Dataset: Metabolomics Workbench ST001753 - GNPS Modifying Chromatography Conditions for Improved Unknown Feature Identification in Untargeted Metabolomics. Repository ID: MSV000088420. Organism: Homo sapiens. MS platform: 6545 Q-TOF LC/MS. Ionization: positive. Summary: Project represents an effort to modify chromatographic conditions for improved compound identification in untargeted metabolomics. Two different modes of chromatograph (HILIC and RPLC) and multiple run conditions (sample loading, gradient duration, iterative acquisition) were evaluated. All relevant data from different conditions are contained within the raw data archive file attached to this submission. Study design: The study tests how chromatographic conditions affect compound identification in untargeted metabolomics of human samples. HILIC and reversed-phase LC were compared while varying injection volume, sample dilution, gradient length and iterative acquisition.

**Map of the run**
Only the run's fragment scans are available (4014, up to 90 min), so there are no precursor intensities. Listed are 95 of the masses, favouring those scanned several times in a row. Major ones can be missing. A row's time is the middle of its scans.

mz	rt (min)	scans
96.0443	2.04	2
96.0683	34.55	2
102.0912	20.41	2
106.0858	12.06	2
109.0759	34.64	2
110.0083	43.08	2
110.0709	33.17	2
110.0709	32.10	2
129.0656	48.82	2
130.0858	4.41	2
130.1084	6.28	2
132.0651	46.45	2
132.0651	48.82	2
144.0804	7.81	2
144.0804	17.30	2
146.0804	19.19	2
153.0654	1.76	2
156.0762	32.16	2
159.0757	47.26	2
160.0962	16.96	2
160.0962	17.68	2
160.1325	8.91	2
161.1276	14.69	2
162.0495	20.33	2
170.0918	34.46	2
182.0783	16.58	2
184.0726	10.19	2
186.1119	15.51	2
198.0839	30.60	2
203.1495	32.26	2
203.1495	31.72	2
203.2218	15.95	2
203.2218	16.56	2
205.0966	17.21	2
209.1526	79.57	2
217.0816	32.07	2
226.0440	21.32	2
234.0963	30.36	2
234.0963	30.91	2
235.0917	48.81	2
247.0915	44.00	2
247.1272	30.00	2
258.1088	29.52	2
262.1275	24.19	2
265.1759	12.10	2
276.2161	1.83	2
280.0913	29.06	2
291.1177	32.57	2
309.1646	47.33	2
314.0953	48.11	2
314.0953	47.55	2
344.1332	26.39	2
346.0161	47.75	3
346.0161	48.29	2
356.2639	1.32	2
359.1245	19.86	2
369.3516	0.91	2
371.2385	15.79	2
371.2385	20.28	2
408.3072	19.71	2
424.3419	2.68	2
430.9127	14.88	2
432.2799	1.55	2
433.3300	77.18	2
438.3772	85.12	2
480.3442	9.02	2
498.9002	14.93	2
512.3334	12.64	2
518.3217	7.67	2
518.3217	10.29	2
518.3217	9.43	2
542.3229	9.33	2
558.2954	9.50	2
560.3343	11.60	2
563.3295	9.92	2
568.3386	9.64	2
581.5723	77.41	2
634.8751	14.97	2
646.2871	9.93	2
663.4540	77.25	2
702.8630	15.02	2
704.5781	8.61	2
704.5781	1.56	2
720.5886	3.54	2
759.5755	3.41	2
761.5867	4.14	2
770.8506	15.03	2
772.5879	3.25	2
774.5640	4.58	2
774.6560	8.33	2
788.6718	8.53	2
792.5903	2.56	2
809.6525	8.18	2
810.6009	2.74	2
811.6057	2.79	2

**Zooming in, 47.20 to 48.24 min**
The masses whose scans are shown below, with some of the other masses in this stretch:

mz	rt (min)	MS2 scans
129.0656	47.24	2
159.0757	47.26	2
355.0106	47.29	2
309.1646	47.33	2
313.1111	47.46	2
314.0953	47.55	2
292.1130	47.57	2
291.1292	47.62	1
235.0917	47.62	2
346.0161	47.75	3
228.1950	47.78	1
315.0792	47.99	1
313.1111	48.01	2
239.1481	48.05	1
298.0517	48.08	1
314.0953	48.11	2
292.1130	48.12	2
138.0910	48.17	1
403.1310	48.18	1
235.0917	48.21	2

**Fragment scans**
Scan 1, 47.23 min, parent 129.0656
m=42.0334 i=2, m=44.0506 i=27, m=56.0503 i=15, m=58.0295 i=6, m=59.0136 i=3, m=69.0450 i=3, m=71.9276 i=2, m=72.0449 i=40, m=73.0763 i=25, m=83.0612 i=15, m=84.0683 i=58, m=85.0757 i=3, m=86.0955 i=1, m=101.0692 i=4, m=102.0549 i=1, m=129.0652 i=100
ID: Ion C5H9N2O2+, likely [M+H]+ of C5H8N2O2; structure open. Likely class: Carboxylic acids and derivatives.
Structure candidates for C5H8N2O2 [M+H]+, most likely first: 2-(4,5-dihydroimidazol-1-yl)acetic acid, O=C(O)CN1C=NCC1 (in silico) 0.12 | 1,2,3,6-tetrahydropyrazine-5-carboxylic acid, O=C(O)C1=NCCNC1 0.05 | 3-methyl-4,5-dihydroimidazole-4-carboxylic acid, CN1C=NCC1C(=O)O 0.04 | 1-methyl-4,5-dihydroimidazole-4-carboxylic acid, CN1C=NC(C(=O)O)C1 0.04 | other 0.75
Fragment ions: 42.0334 = C2H4N+ (C3H5NO2 lost) | 56.0503 = C3H6N+ (C2H3NO2 lost) | 58.0295 = C2H4NO+ (C3H5NO lost) | 59.0136 = C2H3O2+ (C3H6N2 lost) | 69.0450 = C3H5N2+ (C2H4O2 lost) | 72.0449 = C3H6NO+ (C2H3NO lost) | 73.0763 = C3H9N2+ (C2O2 lost) | 83.0612 = C4H7N2+ (CH2O2 lost) | 85.0757 = C4H9N2+ (CO2 lost) | 129.0652 = precursor

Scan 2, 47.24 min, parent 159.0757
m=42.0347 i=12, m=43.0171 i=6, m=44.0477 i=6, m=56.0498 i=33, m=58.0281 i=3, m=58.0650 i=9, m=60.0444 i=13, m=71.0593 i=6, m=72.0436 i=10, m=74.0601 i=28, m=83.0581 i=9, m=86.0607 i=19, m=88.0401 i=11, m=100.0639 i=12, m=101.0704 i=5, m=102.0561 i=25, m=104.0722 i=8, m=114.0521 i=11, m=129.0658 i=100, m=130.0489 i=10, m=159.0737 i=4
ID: Ion C6H11N2O3+, likely [M+H]+ of C6H10N2O3; structure open.
Fragment ions: 42.0347 = C2H4N+ | 43.0171 = C2H3O+ | 56.0498 = C3H6N+ | 58.0650 = C3H8N+ | 60.0444 = C2H6NO+ (C4H5NO2 lost) | 71.0593 = C3H7N2+ (C3H4O3 lost) | 72.0436 = C3H6NO+ (C3H5NO2 lost) | 74.0601 = C3H8NO+ (C3H3NO2 lost) | 86.0607 = C4H8NO+ (C2H3NO2 lost) | 88.0401 = C3H6NO2+ (C3H5NO lost) | 101.0704 = C4H9N2O+ (C2H2O2 lost) | 129.0658 = C5H9N2O2+ (CH2O lost) | 130.0489 = C5H8NO3+ (CH3N lost)

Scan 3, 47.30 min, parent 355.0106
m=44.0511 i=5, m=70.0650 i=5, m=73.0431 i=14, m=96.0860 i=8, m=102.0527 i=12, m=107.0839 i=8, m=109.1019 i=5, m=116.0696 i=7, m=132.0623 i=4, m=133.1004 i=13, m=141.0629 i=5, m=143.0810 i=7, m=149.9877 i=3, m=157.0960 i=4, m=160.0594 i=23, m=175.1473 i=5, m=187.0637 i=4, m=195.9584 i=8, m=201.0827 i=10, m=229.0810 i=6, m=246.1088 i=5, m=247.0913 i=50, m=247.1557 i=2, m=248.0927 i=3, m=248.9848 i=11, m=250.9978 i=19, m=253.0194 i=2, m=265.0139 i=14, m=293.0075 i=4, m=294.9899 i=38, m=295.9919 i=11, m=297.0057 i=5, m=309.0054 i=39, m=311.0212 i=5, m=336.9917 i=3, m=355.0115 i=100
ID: Losses from the precursor: CH2O2 to 309.0054, C2H4O2 to 294.9899. Low-mass fragments fit 143.0810 C6H11N2O2+, 133.1004 C10H13+, 116.0696 C5H10NO2+, 109.1019 C8H13+, 70.0650 C4H8N+.

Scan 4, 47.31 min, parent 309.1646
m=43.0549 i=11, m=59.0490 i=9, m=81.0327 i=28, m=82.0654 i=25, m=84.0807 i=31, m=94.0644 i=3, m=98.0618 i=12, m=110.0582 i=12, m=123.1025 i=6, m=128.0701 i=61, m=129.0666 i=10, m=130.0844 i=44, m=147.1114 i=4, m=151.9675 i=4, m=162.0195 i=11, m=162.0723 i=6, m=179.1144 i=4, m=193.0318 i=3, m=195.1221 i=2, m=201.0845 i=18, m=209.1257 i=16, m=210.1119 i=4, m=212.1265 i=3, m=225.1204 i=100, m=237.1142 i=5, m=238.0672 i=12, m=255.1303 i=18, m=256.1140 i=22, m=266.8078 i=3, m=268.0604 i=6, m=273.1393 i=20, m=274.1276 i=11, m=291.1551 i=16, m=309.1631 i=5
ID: [M+H]+ of C12H24N2O7, probably fructosyl-lysine, NC(CCCCNCC(=O)C(O)C(O)C(O)CO)C(=O)O. Likely class: Carboxylic acids and derivatives.
Structure candidates for C12H24N2O7 [M+H]+, most likely first: fructosyl-lysine, NC(CCCCNCC(=O)C(O)C(O)C(O)CO)C(=O)O 0.77 | other 0.23
Fragment ions: 43.0549 = C3H7+ | 59.0490 = C3H7O+ | 81.0327 = C5H5O+ | 82.0654 = C5H8N+ | 84.0807 = C5H10N+ | 128.0701 = C6H10NO2+ | 129.0666 = C5H9N2O2+ | 210.1119 = C11H16NO3+ | 274.1276 = C12H20NO6+ (H2O + NH3 lost) | 291.1551 = C12H23N2O6+ (H2O lost) | 309.1631 = precursor

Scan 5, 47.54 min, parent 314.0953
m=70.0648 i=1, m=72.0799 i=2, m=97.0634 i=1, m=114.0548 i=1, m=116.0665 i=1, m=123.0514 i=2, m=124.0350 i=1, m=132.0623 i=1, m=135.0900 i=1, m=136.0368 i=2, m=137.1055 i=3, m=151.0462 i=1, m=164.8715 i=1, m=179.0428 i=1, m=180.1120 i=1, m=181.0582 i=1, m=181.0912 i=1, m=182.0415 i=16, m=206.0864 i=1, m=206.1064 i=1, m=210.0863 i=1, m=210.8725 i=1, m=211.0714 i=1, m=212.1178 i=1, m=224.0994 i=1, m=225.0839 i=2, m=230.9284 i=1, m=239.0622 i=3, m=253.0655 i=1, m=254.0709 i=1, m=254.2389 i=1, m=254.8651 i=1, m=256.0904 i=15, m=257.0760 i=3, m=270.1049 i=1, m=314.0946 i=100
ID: Ion C10H17N3NaO7+, likely [M+Na]+ of C10H17N3O7; structure open. Likely class: Carboxylic acids and derivatives.
Structure candidates for C10H17N3O7 [M+Na]+, most likely first: NC(=O)CN(CCN(CC(=O)O)CC(=O)O)CC(=O)O 0.53 | O=C(O)CNC(=O)CNCCN(CC(=O)O)CC(=O)O (in silico) 0.04 | other 0.43
Fragment ions: 70.0648 = C4H8N+ | 72.0799 = C4H10N+ | 114.0548 = C5H8NO2+ | 135.0900 = C6H12N2Na+ | 136.0368 = C5H7NNaO2+ | 137.1055 = C6H14N2Na+ | 179.0428 = C6H8N2NaO3+ | 181.0582 = C6H10N2NaO3+ | 210.0863 = C9H12N3O3+ | 211.0714 = C9H11N2O4+ | 224.0994 = C8H15N3NaO3+ (C2H2O4 lost) | 225.0839 = C8H14N2NaO4+ (C2H3NO3 lost) | 239.0622 = C8H12N2NaO5+ (C2H5NO2 lost) | 256.0904 = C8H15N3NaO5+ (C2H2O2 lost) | 257.0760 = C10H13N2O6+ | 270.1049 = C9H17N3NaO5+ (CO2 lost) | 314.0946 = precursor

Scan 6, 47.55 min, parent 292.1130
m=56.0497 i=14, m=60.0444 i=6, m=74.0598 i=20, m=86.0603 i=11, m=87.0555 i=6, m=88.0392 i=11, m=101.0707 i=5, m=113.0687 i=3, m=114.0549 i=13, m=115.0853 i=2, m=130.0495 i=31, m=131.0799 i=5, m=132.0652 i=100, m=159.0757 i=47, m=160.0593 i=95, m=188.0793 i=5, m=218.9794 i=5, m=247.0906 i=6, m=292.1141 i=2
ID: Elutes with scan 5, and together they fit one molecule, C10H17N3O7, as [M+Na]+ there and [M+H]+ here. [M+H]+ of C10H17N3O7; a weak lead is NC(=O)CN(CCN(CC(=O)O)CC(=O)O)CC(=O)O or something close to it. Likely class: Carboxylic acids and derivatives.
Structure candidates for C10H17N3O7 [M+H]+, most likely first: NC(=O)CN(CCN(CC(=O)O)CC(=O)O)CC(=O)O 0.39 | other 0.61
Fragment ions: 56.0497 = C3H6N+ | 60.0444 = C2H6NO+ | 74.0598 = C3H8NO+ | 86.0603 = C4H8NO+ | 87.0555 = C3H7N2O+ | 88.0392 = C3H6NO2+ | 101.0707 = C4H9N2O+ | 114.0549 = C5H8NO2+ | 130.0495 = C5H8NO3+ | 132.0652 = C5H10NO3+ | 159.0757 = C6H11N2O3+ | 160.0593 = C6H10NO4+ | 247.0906 = C9H15N2O6+ (CH3NO lost) | 292.1141 = precursor

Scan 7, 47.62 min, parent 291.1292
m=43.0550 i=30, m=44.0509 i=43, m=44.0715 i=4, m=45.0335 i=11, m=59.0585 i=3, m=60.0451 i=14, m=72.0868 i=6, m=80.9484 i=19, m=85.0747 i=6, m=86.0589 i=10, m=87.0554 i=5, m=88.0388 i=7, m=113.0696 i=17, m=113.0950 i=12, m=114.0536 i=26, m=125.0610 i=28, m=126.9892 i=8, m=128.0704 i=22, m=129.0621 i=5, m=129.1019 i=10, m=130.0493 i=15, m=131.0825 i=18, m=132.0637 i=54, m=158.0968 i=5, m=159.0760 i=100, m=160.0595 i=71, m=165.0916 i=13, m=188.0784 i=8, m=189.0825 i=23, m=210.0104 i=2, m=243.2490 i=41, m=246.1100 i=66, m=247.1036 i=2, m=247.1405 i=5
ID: Ion C10H19N4O6+, likely [M+H]+ of C10H18N4O6; structure open. Likely class: Carboxylic acids and derivatives.
Structure candidates for C10H18N4O6 [M+H]+, most likely first: NC(=O)CN(CCN(CC(=O)O)CC(=O)O)CC(N)=O 0.31 | NC(=O)CN(CCN(CC(N)=O)CC(=O)O)CC(=O)O 0.15 | NC(=O)CN(CCN(CNC=O)CC(=O)O)COC=O 0.04 | other 0.50
Fragment ions: 43.0550 = C3H7+ | 45.0335 = C2H5O+ | 60.0451 = C2H6NO+ | 87.0554 = C3H7N2O+ | 88.0388 = C3H6NO2+ | 113.0950 = C7H13O+ | 128.0704 = C6H10NO2+ | 129.1019 = C6H13N2O+ | 130.0493 = C5H8NO3+ | 159.0760 = C6H11N2O3+ | 160.0595 = C6H10NO4+ | 247.1405 = C9H19N4O4+ (CO2 lost)

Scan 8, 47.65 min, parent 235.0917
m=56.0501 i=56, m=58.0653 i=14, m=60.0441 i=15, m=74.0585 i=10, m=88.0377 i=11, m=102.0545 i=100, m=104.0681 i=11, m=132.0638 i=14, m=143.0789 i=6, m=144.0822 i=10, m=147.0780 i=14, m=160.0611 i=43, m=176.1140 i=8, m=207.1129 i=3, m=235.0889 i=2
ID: [M+H]+ of C8H14N2O6; a weak lead is Ethylenediaminetriacetic acid, O=C(O)CNCCN(CC(=O)O)CC(=O)O or something close to it. Likely class: Carboxylic acids and derivatives.
Structure candidates for C8H14N2O6 [M+H]+, most likely first: Ethylenediaminetriacetic acid, O=C(O)CNCCN(CC(=O)O)CC(=O)O 0.39 | other 0.61
Fragment ions: 56.0501 = C3H6N+ | 58.0653 = C3H8N+ | 60.0441 = C2H6NO+ | 102.0545 = C4H8NO2+ | 160.0611 = C6H10NO4+ (C2H5NO2 lost)

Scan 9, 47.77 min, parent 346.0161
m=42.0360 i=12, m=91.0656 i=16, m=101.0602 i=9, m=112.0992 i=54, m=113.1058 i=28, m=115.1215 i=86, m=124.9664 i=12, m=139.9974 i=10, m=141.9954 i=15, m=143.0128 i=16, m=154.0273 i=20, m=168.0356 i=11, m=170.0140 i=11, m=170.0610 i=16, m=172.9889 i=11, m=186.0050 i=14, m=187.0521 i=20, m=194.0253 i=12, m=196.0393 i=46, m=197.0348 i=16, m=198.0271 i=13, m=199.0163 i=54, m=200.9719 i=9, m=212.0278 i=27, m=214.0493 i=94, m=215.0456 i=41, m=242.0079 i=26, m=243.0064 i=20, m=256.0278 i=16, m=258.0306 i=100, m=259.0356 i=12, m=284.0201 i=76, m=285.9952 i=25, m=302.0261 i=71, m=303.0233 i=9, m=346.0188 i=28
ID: Reads as metal adduct ion.

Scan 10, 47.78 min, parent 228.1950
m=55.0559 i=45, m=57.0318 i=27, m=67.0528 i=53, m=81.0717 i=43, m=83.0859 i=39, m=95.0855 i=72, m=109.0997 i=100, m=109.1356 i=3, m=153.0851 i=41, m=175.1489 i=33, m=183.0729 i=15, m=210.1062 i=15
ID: Tentative composition C13H26NO2+. This spectrum alone may not be enough to confirm it.

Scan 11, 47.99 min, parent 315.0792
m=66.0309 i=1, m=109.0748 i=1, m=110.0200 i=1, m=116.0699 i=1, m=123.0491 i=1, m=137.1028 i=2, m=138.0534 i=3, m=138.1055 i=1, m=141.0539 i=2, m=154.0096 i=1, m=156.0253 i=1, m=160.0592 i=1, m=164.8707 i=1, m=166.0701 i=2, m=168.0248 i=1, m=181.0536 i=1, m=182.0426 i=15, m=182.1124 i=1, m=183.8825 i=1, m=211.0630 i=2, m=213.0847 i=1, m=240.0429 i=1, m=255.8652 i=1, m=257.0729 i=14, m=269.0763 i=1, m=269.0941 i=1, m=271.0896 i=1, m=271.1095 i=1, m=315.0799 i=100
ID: Tentatively EDTA, O=C(O)CN(CCN(CC(=O)O)CC(=O)O)CC(=O)O (C10H16N2O8, [M+Na]+). Likely class: Carboxylic acids and derivatives.
Structure candidates for C10H16N2O8 [M+Na]+, most likely first: EDTA, O=C(O)CN(CCN(CC(=O)O)CC(=O)O)CC(=O)O 0.56 | other 0.44
Fragment ions: 66.0309 = C2H5NNa+ | 116.0699 = C5H10NO2+ | 141.0539 = C7H9O3+ | 160.0592 = C6H10NO4+ | 166.0701 = C5H12NO5+ | 182.0426 = C6H9NNaO4+ | 213.0847 = C7H14N2NaO4+ | 257.0729 = C8H14N2NaO6+ (C2H2O2 lost) | 271.0896 = C9H16N2NaO6+ (CO2 lost) | 315.0799 = precursor

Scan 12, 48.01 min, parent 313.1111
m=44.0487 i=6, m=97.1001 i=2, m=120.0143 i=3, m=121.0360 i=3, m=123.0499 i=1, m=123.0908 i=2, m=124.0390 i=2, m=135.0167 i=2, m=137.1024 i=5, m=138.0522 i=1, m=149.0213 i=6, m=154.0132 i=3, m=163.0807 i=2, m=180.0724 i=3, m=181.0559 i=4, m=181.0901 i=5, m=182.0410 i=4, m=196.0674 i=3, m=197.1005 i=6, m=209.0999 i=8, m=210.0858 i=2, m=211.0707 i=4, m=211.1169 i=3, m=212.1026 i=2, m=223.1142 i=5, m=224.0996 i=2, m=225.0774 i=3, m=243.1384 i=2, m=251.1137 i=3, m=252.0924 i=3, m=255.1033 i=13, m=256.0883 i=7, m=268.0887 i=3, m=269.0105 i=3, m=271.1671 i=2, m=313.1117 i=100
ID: Tentative composition C10H18N4NaO6+.
Fragment ions: 44.0487 = C2H6N+ | 97.1001 = C7H13+ | 123.0908 = C7H11N2+ | 124.0390 = C6H6NO2+ | 135.0167 = C4H4N2NaO2+ | 138.0522 = C5H9NNaO2+ | 149.0213 = C6H6NaO3+ | 154.0132 = C6H4NO4+ | 209.0999 = C7H14N4NaO2+ | 211.0707 = C9H11N2O4+ | 211.1169 = C7H16N4NaO2+ | 212.1026 = C9H14N3O3+ | 224.0996 = C8H15N3NaO3+ (C2H3NO3 lost) | 268.0887 = C9H15N3NaO5+ (CH3NO lost) | 313.1117 = precursor

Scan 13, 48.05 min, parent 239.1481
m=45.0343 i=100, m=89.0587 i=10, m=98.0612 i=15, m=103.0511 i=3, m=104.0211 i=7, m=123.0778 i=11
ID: Tentative composition C10H23O6+.
Structure candidates for C10H22O6 [M+H]+, most likely first: pentaethylene glycol, OCCOCCOCCOCCOCCO 0.11 | other 0.89
Fragment ions: 45.0343 = C2H5O+ | 89.0587 = C4H9O2+

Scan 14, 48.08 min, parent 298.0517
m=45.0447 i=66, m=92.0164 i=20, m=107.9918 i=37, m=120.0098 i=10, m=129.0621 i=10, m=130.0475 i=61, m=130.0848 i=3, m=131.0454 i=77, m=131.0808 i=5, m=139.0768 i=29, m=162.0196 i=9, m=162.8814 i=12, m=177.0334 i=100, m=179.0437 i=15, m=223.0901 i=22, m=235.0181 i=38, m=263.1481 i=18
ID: Ion formula C10H13NNaO8+; adduct and structure open. This ion alone may not settle the call. Some main peaks are unassigned, so the spectrum may be mixed.

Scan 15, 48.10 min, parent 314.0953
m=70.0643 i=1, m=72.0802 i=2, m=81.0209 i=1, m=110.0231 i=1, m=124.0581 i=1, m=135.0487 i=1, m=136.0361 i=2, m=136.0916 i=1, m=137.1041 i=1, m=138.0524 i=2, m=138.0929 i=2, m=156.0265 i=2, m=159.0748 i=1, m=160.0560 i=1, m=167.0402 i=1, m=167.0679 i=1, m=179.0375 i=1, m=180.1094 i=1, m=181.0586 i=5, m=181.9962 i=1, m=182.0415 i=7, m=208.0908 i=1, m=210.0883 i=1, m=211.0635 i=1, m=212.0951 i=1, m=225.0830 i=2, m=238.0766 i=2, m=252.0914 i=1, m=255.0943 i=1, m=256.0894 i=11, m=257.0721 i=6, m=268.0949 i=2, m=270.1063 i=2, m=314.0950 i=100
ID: Ion C10H17N3NaO7+, likely [M+Na]+ of C10H17N3O7; structure open. Likely class: Carboxylic acids and derivatives.
Structure candidates for C10H17N3O7 [M+Na]+, most likely first: NC(=O)CN(CCN(CC(=O)O)CC(=O)O)CC(=O)O 0.43 | O=C(O)CNC(=O)CNCCN(CC(=O)O)CC(=O)O (in silico) 0.05 | other 0.52
Fragment ions: 70.0643 = C4H8N+ | 72.0802 = C4H10N+ | 110.0231 = C5H4NO2+ | 136.0361 = C5H7NNaO2+ | 137.1041 = C6H14N2Na+ | 138.0524 = C5H9NNaO2+ | 156.0265 = C4H7NNaO4+ | 167.0679 = C7H12NaO3+ | 180.1094 = C7H15N3NaO+ | 181.0586 = C6H10N2NaO3+ | 225.0830 = C8H14N2NaO4+ (C2H3NO3 lost) | 255.0943 = C9H16N2NaO5+ (CHNO2 lost) | 256.0894 = C8H15N3NaO5+ (C2H2O2 lost) | 270.1063 = C9H17N3NaO5+ (CO2 lost) | 314.0950 = precursor

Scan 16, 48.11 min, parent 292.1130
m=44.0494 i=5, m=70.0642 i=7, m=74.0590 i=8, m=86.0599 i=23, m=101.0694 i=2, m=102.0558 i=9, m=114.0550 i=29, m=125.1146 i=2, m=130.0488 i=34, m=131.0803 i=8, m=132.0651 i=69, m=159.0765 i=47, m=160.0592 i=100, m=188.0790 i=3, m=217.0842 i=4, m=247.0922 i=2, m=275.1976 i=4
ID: Appears at about the same time as scan 15, and the two masses fit one molecule, C10H17N3O7, as [M+Na]+ there and [M+H]+ here. [M+H]+ of C10H17N3O7; a weak lead is NC(=O)CN(CCN(CC(=O)O)CC(=O)O)CC(=O)O or something close to it. Likely class: Carboxylic acids and derivatives.
Structure candidates for C10H17N3O7 [M+H]+, most likely first: NC(=O)CN(CCN(CC(=O)O)CC(=O)O)CC(=O)O 0.39 | other 0.61
Fragment ions: 44.0494 = C2H6N+ | 70.0642 = C4H8N+ | 74.0590 = C3H8NO+ | 86.0599 = C4H8NO+ | 114.0550 = C5H8NO2+ | 130.0488 = C5H8NO3+ | 131.0803 = C5H11N2O2+ | 132.0651 = C5H10NO3+ | 159.0765 = C6H11N2O3+ | 160.0592 = C6H10NO4+

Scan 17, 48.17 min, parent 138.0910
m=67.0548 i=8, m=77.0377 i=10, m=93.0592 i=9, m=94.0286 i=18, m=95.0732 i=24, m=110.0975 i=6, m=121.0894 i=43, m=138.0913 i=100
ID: Ion C8H12NO+, likely [M+H]+ of C8H11NO; structure open.
Structure candidates, most likely first: 2,4,6-Trimethylpyridine 1-oxide, Cc1cc(C)[n+]([O-])c(C)c1 as [M+H]+ 0.24 | 1-hydroxy-2,4,5-trimethylpyridin-1-ium, Cc1cc(C)[n+](O)cc1C as [M]+ 0.13 | 1-hydroxy-2,3,6-trimethylpyridin-1-ium, Cc1ccc(C)[n+](O)c1C as [M]+ 0.09 | 1-hydroxy-2,3,4-trimethylpyridin-1-ium, Cc1cc[n+](O)c(C)c1C as [M]+ 0.07 | 2,3,5-trimethyl-1-oxidopyridin-1-ium, Cc1cc(C)c(C)[n+]([O-])c1 as [M+H]+ 0.04 | other 0.43
Fragment ions: 67.0548 = C5H7+ (C3H5NO lost) | 77.0377 = C6H5+ (C2H7NO lost) | 94.0286 = C5H4NO+ (C3H8 lost) | 121.0894 = C8H11N+• | 138.0913 = precursor

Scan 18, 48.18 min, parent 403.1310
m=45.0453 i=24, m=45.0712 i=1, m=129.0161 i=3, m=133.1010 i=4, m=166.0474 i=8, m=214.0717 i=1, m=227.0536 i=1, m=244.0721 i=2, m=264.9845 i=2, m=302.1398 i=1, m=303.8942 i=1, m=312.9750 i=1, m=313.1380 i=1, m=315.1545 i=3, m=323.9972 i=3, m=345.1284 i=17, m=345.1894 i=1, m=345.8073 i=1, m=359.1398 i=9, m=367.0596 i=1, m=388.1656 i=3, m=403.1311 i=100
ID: Tentatively EGTA, O=C(O)CN(CCOCCOCCN(CC(=O)O)CC(=O)O)CC(=O)O (C14H24N2O10, [M+Na]+). Likely class: Carboxylic acids and derivatives.
Structure candidates for C14H24N2O10 [M+Na]+, most likely first: EGTA, O=C(O)CN(CCOCCOCCN(CC(=O)O)CC(=O)O)CC(=O)O 0.67 | other 0.33
Fragment ions: 129.0161 = C3H6NaO4+ | 133.1010 = C10H13+ | 166.0474 = C6H9NNaO3+ | 359.1398 = C13H24N2NaO8+ (CO2 lost) | 403.1311 = precursor

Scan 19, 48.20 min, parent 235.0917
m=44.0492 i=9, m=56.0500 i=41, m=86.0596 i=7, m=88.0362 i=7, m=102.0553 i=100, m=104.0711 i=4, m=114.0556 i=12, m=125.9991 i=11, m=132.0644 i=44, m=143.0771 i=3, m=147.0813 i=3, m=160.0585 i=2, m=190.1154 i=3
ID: [M+H]+ of C8H14N2O6; a weak lead is Ethylenediaminetriacetic acid, O=C(O)CNCCN(CC(=O)O)CC(=O)O or something close to it. Likely class: Carboxylic acids and derivatives.
Structure candidates for C8H14N2O6 [M+H]+, most likely first: Ethylenediaminetriacetic acid, O=C(O)CNCCN(CC(=O)O)CC(=O)O 0.39 | other 0.61
Fragment ions: 44.0492 = C2H6N+ | 56.0500 = C3H6N+ | 86.0596 = C4H8NO+ | 102.0553 = C4H8NO2+ | 104.0711 = C4H10NO2+ | 114.0556 = C5H8NO2+ | 132.0644 = C5H10NO3+

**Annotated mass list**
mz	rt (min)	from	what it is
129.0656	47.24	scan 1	probably C5H8N2O2 [M+H]+
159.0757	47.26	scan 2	probably C6H10N2O3 [M+H]+
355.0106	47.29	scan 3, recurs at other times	unknown (perhaps background, or a peak's tail)
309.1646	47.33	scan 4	likely fructosyl-lysine, C12H24N2O7 [M+H]+
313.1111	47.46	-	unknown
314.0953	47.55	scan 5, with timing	probably [M+Na]+ of the molecule that gives 292.1130 (tentatively NC(=O)CN(CCN(CC(=O)O)CC(=O)O)CC(=O)O or an isomer), usually a lab contaminant
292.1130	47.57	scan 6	tentatively NC(=O)CN(CCN(CC(=O)O)CC(=O)O)CC(=O)O or an isomer, C10H17N3O7 [M+H]+, usually a lab contaminant
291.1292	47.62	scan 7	probably C10H18N4O6 [M+H]+
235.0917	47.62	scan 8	tentatively Ethylenediaminetriacetic acid or an isomer, C8H14N2O6 [M+H]+
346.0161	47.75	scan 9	probably a metal adduct ion
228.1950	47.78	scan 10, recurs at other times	tentatively C13H26NO2+ (perhaps background, or a peak's tail)
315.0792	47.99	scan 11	tentatively EDTA, C10H16N2O8 [M+Na]+, usually a lab contaminant
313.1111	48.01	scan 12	tentatively C10H18N4NaO6+
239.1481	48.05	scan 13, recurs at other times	tentatively C10H23O6+ (perhaps background, or a peak's tail)
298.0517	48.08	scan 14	probably C10H13NNaO8+ (the spectrum may be mixed)
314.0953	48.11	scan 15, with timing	probably [M+Na]+ of the molecule that gives 292.1130 (tentatively NC(=O)CN(CCN(CC(=O)O)CC(=O)O)CC(=O)O or an isomer), usually a lab contaminant
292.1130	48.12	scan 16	tentatively NC(=O)CN(CCN(CC(=O)O)CC(=O)O)CC(=O)O or an isomer, C10H17N3O7 [M+H]+, usually a lab contaminant
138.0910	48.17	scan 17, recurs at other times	probably C8H11NO [M+H]+ (perhaps background, or a peak's tail)
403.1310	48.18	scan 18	tentatively EGTA, C14H24N2O10 [M+Na]+, usually a lab contaminant
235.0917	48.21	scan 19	tentatively Ethylenediaminetriacetic acid or an isomer, C8H14N2O6 [M+H]+

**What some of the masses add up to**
- At 47.57 min, 2 masses probably come from one molecule, tentatively NC(=O)CN(CCN(CC(=O)O)CC(=O)O)CC(=O)O or an isomer (C10H17N3O7), usually a lab contaminant: 292.1130 [M+H]+ and 314.0953 [M+Na]+.
- At 48.12 min, 2 masses probably come from one molecule, tentatively NC(=O)CN(CCN(CC(=O)O)CC(=O)O)CC(=O)O or an isomer (C10H17N3O7), usually a lab contaminant: 292.1130 [M+H]+ and 314.0953 [M+Na]+.